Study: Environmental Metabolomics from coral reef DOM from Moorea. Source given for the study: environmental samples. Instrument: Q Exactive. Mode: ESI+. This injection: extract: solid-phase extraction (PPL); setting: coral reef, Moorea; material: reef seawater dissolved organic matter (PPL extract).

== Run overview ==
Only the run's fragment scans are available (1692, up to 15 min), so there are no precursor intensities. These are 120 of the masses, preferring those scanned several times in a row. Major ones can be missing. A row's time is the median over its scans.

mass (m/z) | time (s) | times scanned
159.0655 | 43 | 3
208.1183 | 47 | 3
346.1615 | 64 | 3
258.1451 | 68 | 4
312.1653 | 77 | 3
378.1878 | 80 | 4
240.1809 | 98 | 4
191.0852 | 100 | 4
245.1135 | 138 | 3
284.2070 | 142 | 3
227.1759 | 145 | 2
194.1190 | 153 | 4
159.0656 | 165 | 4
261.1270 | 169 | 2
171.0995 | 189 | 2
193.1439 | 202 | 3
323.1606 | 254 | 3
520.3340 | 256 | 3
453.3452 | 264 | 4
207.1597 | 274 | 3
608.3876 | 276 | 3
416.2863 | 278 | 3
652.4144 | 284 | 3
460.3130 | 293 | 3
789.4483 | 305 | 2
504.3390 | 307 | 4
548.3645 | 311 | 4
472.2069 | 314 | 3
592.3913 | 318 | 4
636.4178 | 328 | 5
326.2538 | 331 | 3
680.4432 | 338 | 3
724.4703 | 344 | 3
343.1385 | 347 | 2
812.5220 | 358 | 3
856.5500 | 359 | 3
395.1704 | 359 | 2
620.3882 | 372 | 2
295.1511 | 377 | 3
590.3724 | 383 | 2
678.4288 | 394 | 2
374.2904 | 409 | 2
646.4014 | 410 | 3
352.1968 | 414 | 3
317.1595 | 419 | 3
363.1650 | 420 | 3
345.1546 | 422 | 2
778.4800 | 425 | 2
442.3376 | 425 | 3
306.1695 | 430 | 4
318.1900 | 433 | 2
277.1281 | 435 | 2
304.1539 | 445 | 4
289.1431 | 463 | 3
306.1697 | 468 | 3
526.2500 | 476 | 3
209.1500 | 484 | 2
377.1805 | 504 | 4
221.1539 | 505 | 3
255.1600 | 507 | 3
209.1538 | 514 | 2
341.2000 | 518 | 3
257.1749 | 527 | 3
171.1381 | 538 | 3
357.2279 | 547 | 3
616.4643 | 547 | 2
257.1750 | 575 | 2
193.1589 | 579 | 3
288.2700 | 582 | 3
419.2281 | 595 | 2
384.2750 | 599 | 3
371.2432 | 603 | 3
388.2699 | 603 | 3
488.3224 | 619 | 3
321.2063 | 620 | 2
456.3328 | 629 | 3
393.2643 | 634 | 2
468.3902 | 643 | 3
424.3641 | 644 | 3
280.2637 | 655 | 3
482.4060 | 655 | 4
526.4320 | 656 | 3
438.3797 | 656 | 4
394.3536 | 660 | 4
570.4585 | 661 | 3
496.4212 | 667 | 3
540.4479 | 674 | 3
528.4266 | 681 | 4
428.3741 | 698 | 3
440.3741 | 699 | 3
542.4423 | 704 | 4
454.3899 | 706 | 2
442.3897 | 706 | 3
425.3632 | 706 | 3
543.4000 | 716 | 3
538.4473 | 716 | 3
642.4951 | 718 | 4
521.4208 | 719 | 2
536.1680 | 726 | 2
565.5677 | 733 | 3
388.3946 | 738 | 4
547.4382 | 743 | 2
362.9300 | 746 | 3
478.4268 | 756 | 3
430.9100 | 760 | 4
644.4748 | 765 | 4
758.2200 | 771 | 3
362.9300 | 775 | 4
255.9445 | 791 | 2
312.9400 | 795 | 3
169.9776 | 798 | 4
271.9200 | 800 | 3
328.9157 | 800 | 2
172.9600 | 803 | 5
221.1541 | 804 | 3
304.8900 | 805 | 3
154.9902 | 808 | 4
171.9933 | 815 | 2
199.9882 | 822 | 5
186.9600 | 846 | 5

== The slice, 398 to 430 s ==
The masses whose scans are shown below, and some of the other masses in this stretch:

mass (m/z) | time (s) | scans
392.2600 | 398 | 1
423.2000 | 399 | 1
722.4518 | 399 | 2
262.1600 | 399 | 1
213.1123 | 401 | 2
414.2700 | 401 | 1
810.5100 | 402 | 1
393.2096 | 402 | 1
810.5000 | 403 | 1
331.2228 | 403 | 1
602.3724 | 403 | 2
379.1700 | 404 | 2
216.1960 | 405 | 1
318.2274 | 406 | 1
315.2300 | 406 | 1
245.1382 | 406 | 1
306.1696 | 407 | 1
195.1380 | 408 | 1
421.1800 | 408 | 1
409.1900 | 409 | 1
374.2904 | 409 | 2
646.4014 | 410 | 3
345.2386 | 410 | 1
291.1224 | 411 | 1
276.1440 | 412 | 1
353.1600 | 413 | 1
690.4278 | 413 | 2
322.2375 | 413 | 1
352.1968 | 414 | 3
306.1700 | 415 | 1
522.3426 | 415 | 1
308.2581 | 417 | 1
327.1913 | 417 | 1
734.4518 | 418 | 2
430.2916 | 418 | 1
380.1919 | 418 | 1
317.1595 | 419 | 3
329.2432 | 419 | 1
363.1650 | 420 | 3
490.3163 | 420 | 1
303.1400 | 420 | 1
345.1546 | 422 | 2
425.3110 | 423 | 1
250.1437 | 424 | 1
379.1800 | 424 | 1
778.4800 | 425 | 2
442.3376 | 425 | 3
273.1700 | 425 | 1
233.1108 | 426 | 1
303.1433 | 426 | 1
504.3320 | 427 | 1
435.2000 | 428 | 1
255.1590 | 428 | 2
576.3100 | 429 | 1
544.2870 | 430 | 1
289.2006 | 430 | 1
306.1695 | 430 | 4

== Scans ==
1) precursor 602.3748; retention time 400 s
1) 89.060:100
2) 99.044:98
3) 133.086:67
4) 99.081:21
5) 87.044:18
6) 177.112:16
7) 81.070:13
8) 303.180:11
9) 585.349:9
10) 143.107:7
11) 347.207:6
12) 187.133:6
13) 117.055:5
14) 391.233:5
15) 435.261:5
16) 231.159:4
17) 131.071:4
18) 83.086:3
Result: Likely formula C27H52O13 ([M+NH4]+, ion C27H56NO13+).
Peaks:
  585.349 C27H53O13+
  303.180 C15H27O6+
  187.133 C10H19O3+
  177.112 C8H17O4+
  143.107 C8H15O2+
  133.086 C6H13O3+
  117.055 C5H9O3+
  99.081 C6H11O+
  99.044 C5H7O2+
  89.060 C4H9O2+
  87.044 C4H7O2+
  81.070 C6H9+

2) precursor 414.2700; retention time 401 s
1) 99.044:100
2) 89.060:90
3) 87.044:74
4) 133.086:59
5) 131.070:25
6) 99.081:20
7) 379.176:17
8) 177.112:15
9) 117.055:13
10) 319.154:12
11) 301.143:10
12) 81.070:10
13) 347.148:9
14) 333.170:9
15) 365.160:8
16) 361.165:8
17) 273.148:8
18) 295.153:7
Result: Ion formula probably C18H40NO9+.
Peaks:
  177.112 C8H17O4+
  133.086 C6H13O3+
  131.070 C6H11O3+
  117.055 C5H9O3+
  99.081 C6H11O+
  99.044 C5H7O2+
  89.060 C4H9O2+
  87.044 C4H7O2+
  81.070 C6H9+

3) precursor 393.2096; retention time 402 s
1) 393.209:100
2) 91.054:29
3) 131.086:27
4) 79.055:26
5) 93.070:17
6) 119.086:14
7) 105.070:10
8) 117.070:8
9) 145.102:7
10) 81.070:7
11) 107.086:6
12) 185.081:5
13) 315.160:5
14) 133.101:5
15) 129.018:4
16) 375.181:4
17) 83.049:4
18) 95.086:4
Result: Fragments with one fitting formula: 145.102 C11H13+, 133.101 C10H13+, 131.086 C10H11+, 119.086 C9H11+, 117.070 C9H9+, 107.086 C8H11+, 105.070 C8H9+, 95.086 C7H11+, 93.070 C7H9+, 91.054 C7H7+, 81.070 C6H9+, 79.055 C6H7+. Possible markers: 91.054 (benzyl or tropylium). Tentative formulas, best first: C22H33O4S+ 0.49. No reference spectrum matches.

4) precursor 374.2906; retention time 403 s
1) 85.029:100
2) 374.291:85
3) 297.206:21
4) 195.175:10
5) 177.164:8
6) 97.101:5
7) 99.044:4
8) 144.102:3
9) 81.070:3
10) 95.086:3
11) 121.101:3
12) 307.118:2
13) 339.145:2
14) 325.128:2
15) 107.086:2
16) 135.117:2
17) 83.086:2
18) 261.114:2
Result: CAR 13:0;O, C20H39NO5, [M+H]+; acylcarnitine by its class-specific fragments.
Peaks:
  374.291 precursor
  297.206 C17H29O4+
  195.175 C13H23O+
  177.164 C13H21+
  99.044 C5H7O2+
  97.101 C7H13+
  85.029 C4H5O2+

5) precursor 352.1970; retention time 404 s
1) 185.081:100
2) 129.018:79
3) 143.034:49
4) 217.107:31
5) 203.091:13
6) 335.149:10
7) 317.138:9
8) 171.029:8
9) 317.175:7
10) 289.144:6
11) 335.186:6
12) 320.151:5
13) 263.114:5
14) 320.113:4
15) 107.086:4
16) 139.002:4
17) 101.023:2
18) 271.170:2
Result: Likely formula C15H26O8 ([M+NH4]+, ion C15H30NO8+). A better scan would help confirm this.
Peaks:
  263.114 C11H19O7+
  217.107 C10H17O5+
  203.091 C9H15O5+
  185.081 C9H13O4+
  171.029 C7H7O5+
  143.034 C6H7O4+
  129.018 C5H5O4+

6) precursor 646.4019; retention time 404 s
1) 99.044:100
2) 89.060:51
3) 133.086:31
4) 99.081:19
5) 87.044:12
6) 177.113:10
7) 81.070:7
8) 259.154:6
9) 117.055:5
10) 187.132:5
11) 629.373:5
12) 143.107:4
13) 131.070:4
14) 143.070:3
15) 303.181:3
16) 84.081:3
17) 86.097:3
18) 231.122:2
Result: Likely formula C29H56O14 ([M+NH4]+, ion C29H60NO14+). Likely class: Carboxylic acids and derivatives.
Peaks:
  629.373 C29H57O14+
  259.154 C13H23O5+
  187.132 C10H19O3+
  177.113 C8H17O4+
  143.107 C8H15O2+
  133.086 C6H13O3+
  117.055 C5H9O3+
  99.081 C6H11O+
  99.044 C5H7O2+
  89.060 C4H9O2+
  87.044 C4H7O2+
  81.070 C6H9+
Chance of each structure for C29H56O14 [M+NH4]+:
  C#CCOCCOCCOCCOCCOCCOCCOCCOCCOCCOCCOCCOCCOCCO 0.21
  something else 0.79

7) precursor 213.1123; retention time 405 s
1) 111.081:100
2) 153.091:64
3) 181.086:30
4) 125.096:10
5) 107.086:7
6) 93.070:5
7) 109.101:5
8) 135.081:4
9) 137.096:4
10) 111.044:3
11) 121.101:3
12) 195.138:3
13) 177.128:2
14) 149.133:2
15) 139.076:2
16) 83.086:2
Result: Likely formula C11H16O4 ([M+H]+, ion C11H17O4+).
Peaks:
  181.086 C10H13O3+
  153.091 C9H13O2+
  137.096 C9H13O+
  135.081 C9H11O+
  125.096 C8H13O+
  111.081 C7H11O+
  109.101 C8H13+
  107.086 C8H11+
  93.070 C7H9+

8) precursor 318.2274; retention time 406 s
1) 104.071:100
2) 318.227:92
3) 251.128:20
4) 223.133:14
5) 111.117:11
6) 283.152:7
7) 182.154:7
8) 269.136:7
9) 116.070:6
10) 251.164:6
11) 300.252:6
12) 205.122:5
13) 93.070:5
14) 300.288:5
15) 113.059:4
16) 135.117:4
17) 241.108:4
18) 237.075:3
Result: Likely formula C16H31NO5 ([M+H]+, ion C16H32NO5+). Likely class: Fatty Acyls. A better scan would help confirm this.
Peaks:
  318.227 precursor
  251.164 C15H23O3+
  223.133 C13H19O3+
  205.122 C13H17O2+
  182.154 C11H20NO+
  135.117 C10H15+
  116.070 C5H10NO2+
  113.059 C6H9O2+
  111.117 C8H15+
  104.071 C4H10NO2+
  93.070 C7H9+

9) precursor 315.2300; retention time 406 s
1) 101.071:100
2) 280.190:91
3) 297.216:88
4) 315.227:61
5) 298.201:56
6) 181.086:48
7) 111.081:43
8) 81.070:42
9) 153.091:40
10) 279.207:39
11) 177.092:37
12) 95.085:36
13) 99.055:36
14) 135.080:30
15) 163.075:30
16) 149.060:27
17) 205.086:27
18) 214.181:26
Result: Ion formula probably C16H31N2O4+. A better scan would help confirm this.
Peaks:
  315.227 precursor
  298.201 C16H28NO4+
  297.216 C16H29N2O3+
  280.190 C16H26NO3+
  279.207 C16H27N2O2+
  214.181 C12H24NO2+
  163.075 C10H11O2+
  153.091 C9H13O2+
  149.060 C9H9O2+
  135.080 C9H11O+
  111.081 C7H11O+
  101.071 C4H9N2O+
  99.055 C4H7N2O+
  95.085 C7H11+
  81.070 C6H9+

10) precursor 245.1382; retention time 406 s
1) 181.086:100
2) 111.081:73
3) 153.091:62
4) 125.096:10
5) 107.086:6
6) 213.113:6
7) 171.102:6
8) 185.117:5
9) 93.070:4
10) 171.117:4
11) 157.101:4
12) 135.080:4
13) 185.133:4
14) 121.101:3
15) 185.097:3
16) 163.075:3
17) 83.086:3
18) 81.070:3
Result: Likely formula C12H20O5 ([M+H]+, ion C12H21O5+).
Peaks:
  213.113 C11H17O4+
  185.117 C10H17O3+
  181.086 C10H13O3+
  171.102 C9H15O3+
  153.091 C9H13O2+
  125.096 C8H13O+
  111.081 C7H11O+
  107.086 C8H11+
  93.070 C7H9+

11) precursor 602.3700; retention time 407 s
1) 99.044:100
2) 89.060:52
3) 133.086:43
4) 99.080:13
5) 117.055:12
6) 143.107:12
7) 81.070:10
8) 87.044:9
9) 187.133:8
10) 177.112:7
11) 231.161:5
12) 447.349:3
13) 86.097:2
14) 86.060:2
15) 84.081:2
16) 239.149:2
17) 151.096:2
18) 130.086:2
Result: Fragments with one fitting formula: 117.055 C5H9O3+, 89.060 C4H9O2+, 87.044 C4H7O2+, 81.070 C6H9+. Possible markers: 89.060 (polyethylene glycol unit). Tentative formulas, best first: C34H52NO8+ 0.29. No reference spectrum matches.

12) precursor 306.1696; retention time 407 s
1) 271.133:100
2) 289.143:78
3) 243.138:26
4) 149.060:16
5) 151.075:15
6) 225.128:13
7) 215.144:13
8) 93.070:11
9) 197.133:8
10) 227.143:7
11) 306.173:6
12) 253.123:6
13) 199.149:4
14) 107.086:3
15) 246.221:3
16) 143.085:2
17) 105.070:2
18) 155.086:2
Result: Likely formula C17H20O4 ([M+NH4]+, ion C17H24NO4+).
Peaks:
  306.173 precursor
  289.143 C17H21O4+
  271.133 C17H19O3+
  253.123 C17H17O2+
  243.138 C16H19O2+
  227.143 C16H19O+
  225.128 C16H17O+
  215.144 C15H19O+
  197.133 C15H17+
  151.075 C9H11O2+
  149.060 C9H9O2+
  93.070 C7H9+

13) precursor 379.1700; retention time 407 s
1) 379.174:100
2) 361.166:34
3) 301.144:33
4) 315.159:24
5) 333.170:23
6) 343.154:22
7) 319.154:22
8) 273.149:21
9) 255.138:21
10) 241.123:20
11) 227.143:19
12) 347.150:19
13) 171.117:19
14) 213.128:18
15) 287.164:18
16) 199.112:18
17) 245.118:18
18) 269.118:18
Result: Probably not a sample metabolite as such: calcium adduct ion, CaC15H33NO5S+.

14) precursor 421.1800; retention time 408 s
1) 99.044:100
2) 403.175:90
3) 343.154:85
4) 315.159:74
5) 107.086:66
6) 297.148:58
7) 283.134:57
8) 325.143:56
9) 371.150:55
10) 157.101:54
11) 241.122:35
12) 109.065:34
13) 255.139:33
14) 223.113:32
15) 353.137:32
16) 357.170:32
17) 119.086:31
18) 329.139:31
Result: Fragments with one fitting formula: 157.101 C12H13+, 119.086 C9H11+, 107.086 C8H11+. No confident formula. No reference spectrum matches.

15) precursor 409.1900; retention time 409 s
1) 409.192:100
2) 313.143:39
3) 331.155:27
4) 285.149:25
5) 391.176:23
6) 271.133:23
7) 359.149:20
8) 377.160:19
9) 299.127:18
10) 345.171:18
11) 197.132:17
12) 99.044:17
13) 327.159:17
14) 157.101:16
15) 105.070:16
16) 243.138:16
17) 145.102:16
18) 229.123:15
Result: Probably not a sample metabolite as such: calcium adduct ion, CaC17H36NO5Cl+.

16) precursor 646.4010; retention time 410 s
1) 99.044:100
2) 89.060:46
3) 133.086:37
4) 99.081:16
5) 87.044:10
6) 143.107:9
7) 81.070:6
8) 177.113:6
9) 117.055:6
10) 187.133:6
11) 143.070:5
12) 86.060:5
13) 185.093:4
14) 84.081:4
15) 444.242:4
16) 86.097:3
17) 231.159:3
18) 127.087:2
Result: Likely formula C29H56O14 ([M+NH4]+, ion C29H60NO14+).
Peaks:
  187.133 C10H19O3+
  177.113 C8H17O4+
  143.107 C8H15O2+
  143.070 C7H11O3+
  133.086 C6H13O3+
  117.055 C5H9O3+
  99.081 C6H11O+
  99.044 C5H7O2+
  89.060 C4H9O2+
  87.044 C4H7O2+
  81.070 C6H9+
Chance of each structure for C29H56O14 [M+NH4]+:
  C#CCOCCOCCOCCOCCOCCOCCOCCOCCOCCOCCOCCOCCOCCO 0.21
  something else 0.79

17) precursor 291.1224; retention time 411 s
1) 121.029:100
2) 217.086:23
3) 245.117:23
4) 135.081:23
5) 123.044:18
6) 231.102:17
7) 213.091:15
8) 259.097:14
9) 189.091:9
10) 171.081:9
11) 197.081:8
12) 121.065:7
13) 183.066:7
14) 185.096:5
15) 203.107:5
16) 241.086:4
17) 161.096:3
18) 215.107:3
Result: Likely formula C16H18O5 ([M+H]+, ion C16H19O5+).
Peaks:
  259.097 C15H15O4+
  245.117 C15H17O3+
  231.102 C14H15O3+
  217.086 C13H13O3+
  213.091 C14H13O2+
  203.107 C13H15O2+
  197.081 C10H13O4+
  189.091 C12H13O2+
  185.096 C13H13O+
  183.066 C9H11O4+
  171.081 C12H11O+
  135.081 C9H11O+
  123.044 C7H7O2+
  121.065 C8H9O+
  121.029 C7H5O2+

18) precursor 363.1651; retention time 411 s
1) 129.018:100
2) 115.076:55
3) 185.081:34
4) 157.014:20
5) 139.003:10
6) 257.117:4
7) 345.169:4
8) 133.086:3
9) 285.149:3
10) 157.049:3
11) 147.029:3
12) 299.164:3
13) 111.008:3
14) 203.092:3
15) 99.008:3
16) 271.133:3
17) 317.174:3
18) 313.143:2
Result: Likely formula C16H26O9 ([M+H]+, ion C16H27O9+). Likely class: Carboxylic acids and derivatives.
Peaks:
  185.081 C9H13O4+
  157.014 C6H5O5+
  129.018 C5H5O4+
  115.076 C6H11O2+

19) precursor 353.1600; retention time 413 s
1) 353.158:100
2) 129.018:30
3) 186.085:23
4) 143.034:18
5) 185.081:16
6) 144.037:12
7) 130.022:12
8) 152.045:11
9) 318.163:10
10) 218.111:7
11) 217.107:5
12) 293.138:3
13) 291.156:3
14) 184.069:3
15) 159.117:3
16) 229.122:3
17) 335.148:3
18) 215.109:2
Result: Composition C18H25O7+; not identified further. A better scan would help confirm this.

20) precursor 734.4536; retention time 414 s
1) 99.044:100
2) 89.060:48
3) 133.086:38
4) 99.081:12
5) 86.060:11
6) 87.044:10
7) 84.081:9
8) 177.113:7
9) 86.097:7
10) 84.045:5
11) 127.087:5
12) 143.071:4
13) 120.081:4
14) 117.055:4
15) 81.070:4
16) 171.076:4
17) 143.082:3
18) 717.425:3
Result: Likely formula C33H64O16 ([M+NH4]+, ion C33H68NO16+). A better scan would help confirm this.
Peaks:
  177.113 C8H17O4+
  143.071 C7H11O3+
  133.086 C6H13O3+
  99.081 C6H11O+
  99.044 C5H7O2+
  89.060 C4H9O2+
  87.044 C4H7O2+

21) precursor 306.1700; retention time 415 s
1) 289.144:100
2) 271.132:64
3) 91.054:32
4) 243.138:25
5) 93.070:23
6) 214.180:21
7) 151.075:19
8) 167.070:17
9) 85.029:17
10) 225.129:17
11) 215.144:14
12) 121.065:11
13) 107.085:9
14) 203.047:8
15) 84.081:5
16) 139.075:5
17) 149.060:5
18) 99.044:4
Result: Composition C17H24NO4+; not identified further.
Peaks:
  289.144 C17H21O4+
  271.132 C17H19O3+
  243.138 C16H19O2+
  225.129 C16H17O+
  215.144 C15H19O+
  167.070 C9H11O3+
  151.075 C9H11O2+
  149.060 C9H9O2+
  139.075 C8H11O2+
  121.065 C8H9O+
  107.085 C8H11+
  93.070 C7H9+
  91.054 C7H7+
  85.029 C4H5O2+

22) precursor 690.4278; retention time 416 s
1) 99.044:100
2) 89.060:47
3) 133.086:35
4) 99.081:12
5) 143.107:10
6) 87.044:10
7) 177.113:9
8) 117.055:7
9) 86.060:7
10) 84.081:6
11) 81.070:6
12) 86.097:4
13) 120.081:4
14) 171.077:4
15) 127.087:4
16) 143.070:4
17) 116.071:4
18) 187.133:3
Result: Likely formula C31H60O15 ([M+NH4]+, ion C31H64NO15+). Likely class: Organooxygen compounds.
Peaks:
  177.113 C8H17O4+
  143.107 C8H15O2+
  133.086 C6H13O3+
  117.055 C5H9O3+
  99.081 C6H11O+
  99.044 C5H7O2+
  89.060 C4H9O2+
  87.044 C4H7O2+
  81.070 C6H9+
Chance of each structure for C31H60O15 [M+NH4]+:
  C#CCOCCOCCOCCOCCOCCOCCOCCOCCOCCOCCOCCOCCOCCOCCO 0.19
  C=CC(=O)OCCOCCOCCOCCOCCOCCOCCOCCOCCOCCOCCOCCOCCOCC 0.06
  something else 0.75

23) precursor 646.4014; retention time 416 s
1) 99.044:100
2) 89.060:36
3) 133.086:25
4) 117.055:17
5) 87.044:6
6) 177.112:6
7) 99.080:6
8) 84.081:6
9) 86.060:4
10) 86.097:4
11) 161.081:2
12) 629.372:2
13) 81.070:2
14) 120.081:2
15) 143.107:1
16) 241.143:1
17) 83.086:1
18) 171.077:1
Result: Likely formula C29H56O14 ([M+NH4]+, ion C29H60NO14+). Likely class: Carboxylic acids and derivatives.
Peaks:
  177.112 C8H17O4+
  133.086 C6H13O3+
  117.055 C5H9O3+
  99.080 C6H11O+
  99.044 C5H7O2+
  89.060 C4H9O2+
  87.044 C4H7O2+
Chance of each structure for C29H56O14 [M+NH4]+:
  C#CCOCCOCCOCCOCCOCCOCCOCCOCCOCCOCCOCCOCCOCCO 0.21
  something else 0.79

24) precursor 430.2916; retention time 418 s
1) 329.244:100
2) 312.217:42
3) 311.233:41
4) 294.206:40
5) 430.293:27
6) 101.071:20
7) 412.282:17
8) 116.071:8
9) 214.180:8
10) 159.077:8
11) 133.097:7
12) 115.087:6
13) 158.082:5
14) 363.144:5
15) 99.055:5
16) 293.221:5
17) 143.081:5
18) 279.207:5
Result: Likely formula C21H39N3O6 ([M+H]+, ion C21H40N3O6+).
Peaks:
  430.293 precursor
  412.282 C21H38N3O5+
  329.244 C17H33N2O4+
  312.217 C17H30NO4+
  311.233 C17H31N2O3+
  294.206 C17H28NO3+
  293.221 C17H29N2O2+
  279.207 C16H27N2O2+
  214.180 C12H24NO2+
  159.077 C6H11N2O3+
  158.082 C7H12NO3+
  143.081 C6H11N2O2+
  133.097 C5H13N2O2+
  116.071 C5H10NO2+
  115.087 C5H11N2O+
  101.071 C4H9N2O+
  99.055 C4H7N2O+

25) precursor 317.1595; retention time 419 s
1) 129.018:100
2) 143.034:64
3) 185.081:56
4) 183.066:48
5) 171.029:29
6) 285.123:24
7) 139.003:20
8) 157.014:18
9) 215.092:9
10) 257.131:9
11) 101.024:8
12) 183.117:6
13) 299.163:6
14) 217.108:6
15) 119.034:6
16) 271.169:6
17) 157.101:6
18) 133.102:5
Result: This mass peaks at the same time as that of scan 5, and together they fit one molecule, C15H26O8, as [M+NH4]+ there and [M+H-H2O]+ here. The ion is then C15H25O7+.
Peaks:
  217.108 C10H17O5+
  215.092 C10H15O5+
  185.081 C9H13O4+
  183.117 C14H15+
  183.066 C9H11O4+
  171.029 C7H7O5+
  157.101 C12H13+
  157.014 C6H5O5+
  143.034 C6H7O4+
  133.102 C10H13+
  129.018 C5H5O4+
  119.034 C4H7O4+
  101.024 C4H5O3+

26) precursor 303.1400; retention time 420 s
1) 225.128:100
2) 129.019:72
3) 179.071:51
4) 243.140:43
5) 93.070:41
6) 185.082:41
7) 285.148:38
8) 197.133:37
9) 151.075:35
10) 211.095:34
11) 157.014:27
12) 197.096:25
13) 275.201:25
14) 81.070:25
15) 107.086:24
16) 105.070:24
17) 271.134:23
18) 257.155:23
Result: Fragments with one fitting formula: 107.086 C8H11+, 105.070 C8H9+, 93.070 C7H9+, 81.070 C6H9+. No confident formula. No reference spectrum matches.

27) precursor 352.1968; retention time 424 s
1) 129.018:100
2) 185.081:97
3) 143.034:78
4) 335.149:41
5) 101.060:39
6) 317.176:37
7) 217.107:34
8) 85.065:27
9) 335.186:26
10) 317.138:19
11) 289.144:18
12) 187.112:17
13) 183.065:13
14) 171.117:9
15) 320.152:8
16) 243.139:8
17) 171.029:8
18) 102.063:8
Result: Likely formula C15H26O8 ([M+NH4]+, ion C15H30NO8+). Likely class: Carboxylic acids and derivatives. A better scan would help confirm this.
Peaks:
  217.107 C10H17O5+
  187.112 C13H15O+
  185.081 C9H13O4+
  183.065 C9H11O4+
  171.117 C13H15+
  171.029 C7H7O5+
  143.034 C6H7O4+
  129.018 C5H5O4+
  101.060 C5H9O2+
  85.065 C5H9O+

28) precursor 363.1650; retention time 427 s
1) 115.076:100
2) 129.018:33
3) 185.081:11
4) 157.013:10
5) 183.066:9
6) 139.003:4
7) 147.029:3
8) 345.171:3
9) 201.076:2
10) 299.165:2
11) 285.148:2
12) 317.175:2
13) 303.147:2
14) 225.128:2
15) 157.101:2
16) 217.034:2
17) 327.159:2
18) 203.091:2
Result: Likely formula C16H26O9 ([M+H]+, ion C16H27O9+). Likely class: Carboxylic acids and derivatives.
Peaks:
  185.081 C9H13O4+
  183.066 C9H11O4+
  157.013 C6H5O5+
  129.018 C5H5O4+
  115.076 C6H11O2+

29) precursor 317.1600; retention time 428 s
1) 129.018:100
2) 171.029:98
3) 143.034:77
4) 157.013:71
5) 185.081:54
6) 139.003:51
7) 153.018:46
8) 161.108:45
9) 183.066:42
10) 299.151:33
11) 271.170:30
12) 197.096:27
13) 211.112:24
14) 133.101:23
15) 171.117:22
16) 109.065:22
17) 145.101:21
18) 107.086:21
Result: This mass peaks at the same time as that of scan 5, and together they fit one molecule, C15H26O8, as [M+NH4]+ there and [M+H-H2O]+ here. That would make the ion C15H25O7+.
Peaks:
  197.096 C14H13O+
  185.081 C9H13O4+
  183.066 C9H11O4+
  171.117 C13H15+
  171.029 C7H7O5+
  157.013 C6H5O5+
  153.018 C7H5O4+
  145.101 C11H13+
  143.034 C6H7O4+
  133.101 C10H13+
  129.018 C5H5O4+
  109.065 C7H9O+
  107.086 C8H11+

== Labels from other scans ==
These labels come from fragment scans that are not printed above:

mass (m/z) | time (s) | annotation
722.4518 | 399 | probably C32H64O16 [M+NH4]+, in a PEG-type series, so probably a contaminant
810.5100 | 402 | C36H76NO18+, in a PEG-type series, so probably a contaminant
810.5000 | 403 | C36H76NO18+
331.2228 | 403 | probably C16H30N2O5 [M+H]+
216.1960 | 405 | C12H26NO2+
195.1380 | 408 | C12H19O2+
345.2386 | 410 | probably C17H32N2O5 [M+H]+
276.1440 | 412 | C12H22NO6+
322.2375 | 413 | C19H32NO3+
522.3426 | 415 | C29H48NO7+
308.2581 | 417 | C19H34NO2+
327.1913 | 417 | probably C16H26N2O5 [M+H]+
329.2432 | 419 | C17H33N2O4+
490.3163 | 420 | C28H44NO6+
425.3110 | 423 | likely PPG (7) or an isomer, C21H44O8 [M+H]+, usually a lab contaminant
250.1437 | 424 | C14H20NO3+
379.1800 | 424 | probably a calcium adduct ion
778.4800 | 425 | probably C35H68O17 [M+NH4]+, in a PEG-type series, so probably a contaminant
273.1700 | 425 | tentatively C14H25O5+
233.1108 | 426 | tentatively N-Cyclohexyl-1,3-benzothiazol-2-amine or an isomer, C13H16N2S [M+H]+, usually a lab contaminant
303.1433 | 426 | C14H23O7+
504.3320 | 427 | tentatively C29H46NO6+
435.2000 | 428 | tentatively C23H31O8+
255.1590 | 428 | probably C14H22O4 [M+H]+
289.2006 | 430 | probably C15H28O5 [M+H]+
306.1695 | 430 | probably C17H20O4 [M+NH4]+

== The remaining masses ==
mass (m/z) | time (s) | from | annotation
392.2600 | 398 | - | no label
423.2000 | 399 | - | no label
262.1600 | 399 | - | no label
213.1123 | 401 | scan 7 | probably C11H16O4 [M+H]+
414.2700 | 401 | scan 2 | tentatively C18H40NO9+
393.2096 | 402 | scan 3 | no label
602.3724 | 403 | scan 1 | probably C27H52O13 [M+NH4]+, in a PEG-type series, so probably a contaminant
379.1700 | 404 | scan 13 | probably a calcium adduct ion
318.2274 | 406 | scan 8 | probably C16H31NO5 [M+H]+
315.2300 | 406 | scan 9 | tentatively C16H31N2O4+
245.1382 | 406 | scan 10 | probably C12H20O5 [M+H]+
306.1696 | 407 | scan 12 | probably C17H20O4 [M+NH4]+
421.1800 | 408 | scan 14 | no label
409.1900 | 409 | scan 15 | probably a calcium adduct ion
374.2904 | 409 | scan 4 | CAR 13:0;O, C20H39NO5 [M+H]+
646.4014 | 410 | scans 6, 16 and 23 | probably C29H56O14 [M+NH4]+, in a PEG-type series, so probably a contaminant
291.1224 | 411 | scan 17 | probably C16H18O5 [M+H]+
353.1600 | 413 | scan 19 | probably C18H25O7+
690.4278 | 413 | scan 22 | probably C31H60O15 [M+NH4]+, in a PEG-type series, so probably a contaminant
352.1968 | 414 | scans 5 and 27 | probably C15H26O8 [M+NH4]+
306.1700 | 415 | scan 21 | C17H24NO4+
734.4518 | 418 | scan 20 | probably C33H64O16 [M+NH4]+, in a PEG-type series, so probably a contaminant
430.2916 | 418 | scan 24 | probably C21H39N3O6 [M+H]+
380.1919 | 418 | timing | probably [M+NH4]+ of the molecule that gives 363.1650 (C16H26O9)
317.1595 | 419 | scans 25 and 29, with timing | probably [M+H-H2O]+ of the molecule that gives 352.1968 (C15H26O8)
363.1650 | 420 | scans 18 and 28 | probably C16H26O9 [M+H]+
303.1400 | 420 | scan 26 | no label
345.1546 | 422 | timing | probably [M+H-H2O]+ of the molecule that gives 363.1650 (C16H26O9)
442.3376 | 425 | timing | probably [M+NH4]+ of the molecule that gives 425.3110 (likely PPG (7) or an isomer), usually a lab contaminant
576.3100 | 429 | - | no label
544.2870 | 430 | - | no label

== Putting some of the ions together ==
- At 414 s, 2 masses probably come from one molecule, C15H26O8: 352.1968 [M+NH4]+ and 317.1595 [M+H-H2O]+.
- At 420 s, 3 masses probably come from one molecule, C16H26O9: 363.1650 [M+H]+, 380.1919 [M+NH4]+ and 345.1546 [M+H-H2O]+.
- At 423 s, 2 masses probably come from one molecule, likely PPG (7) or an isomer (C21H44O8), usually a lab contaminant: 425.3110 [M+H]+ and 442.3376 [M+NH4]+.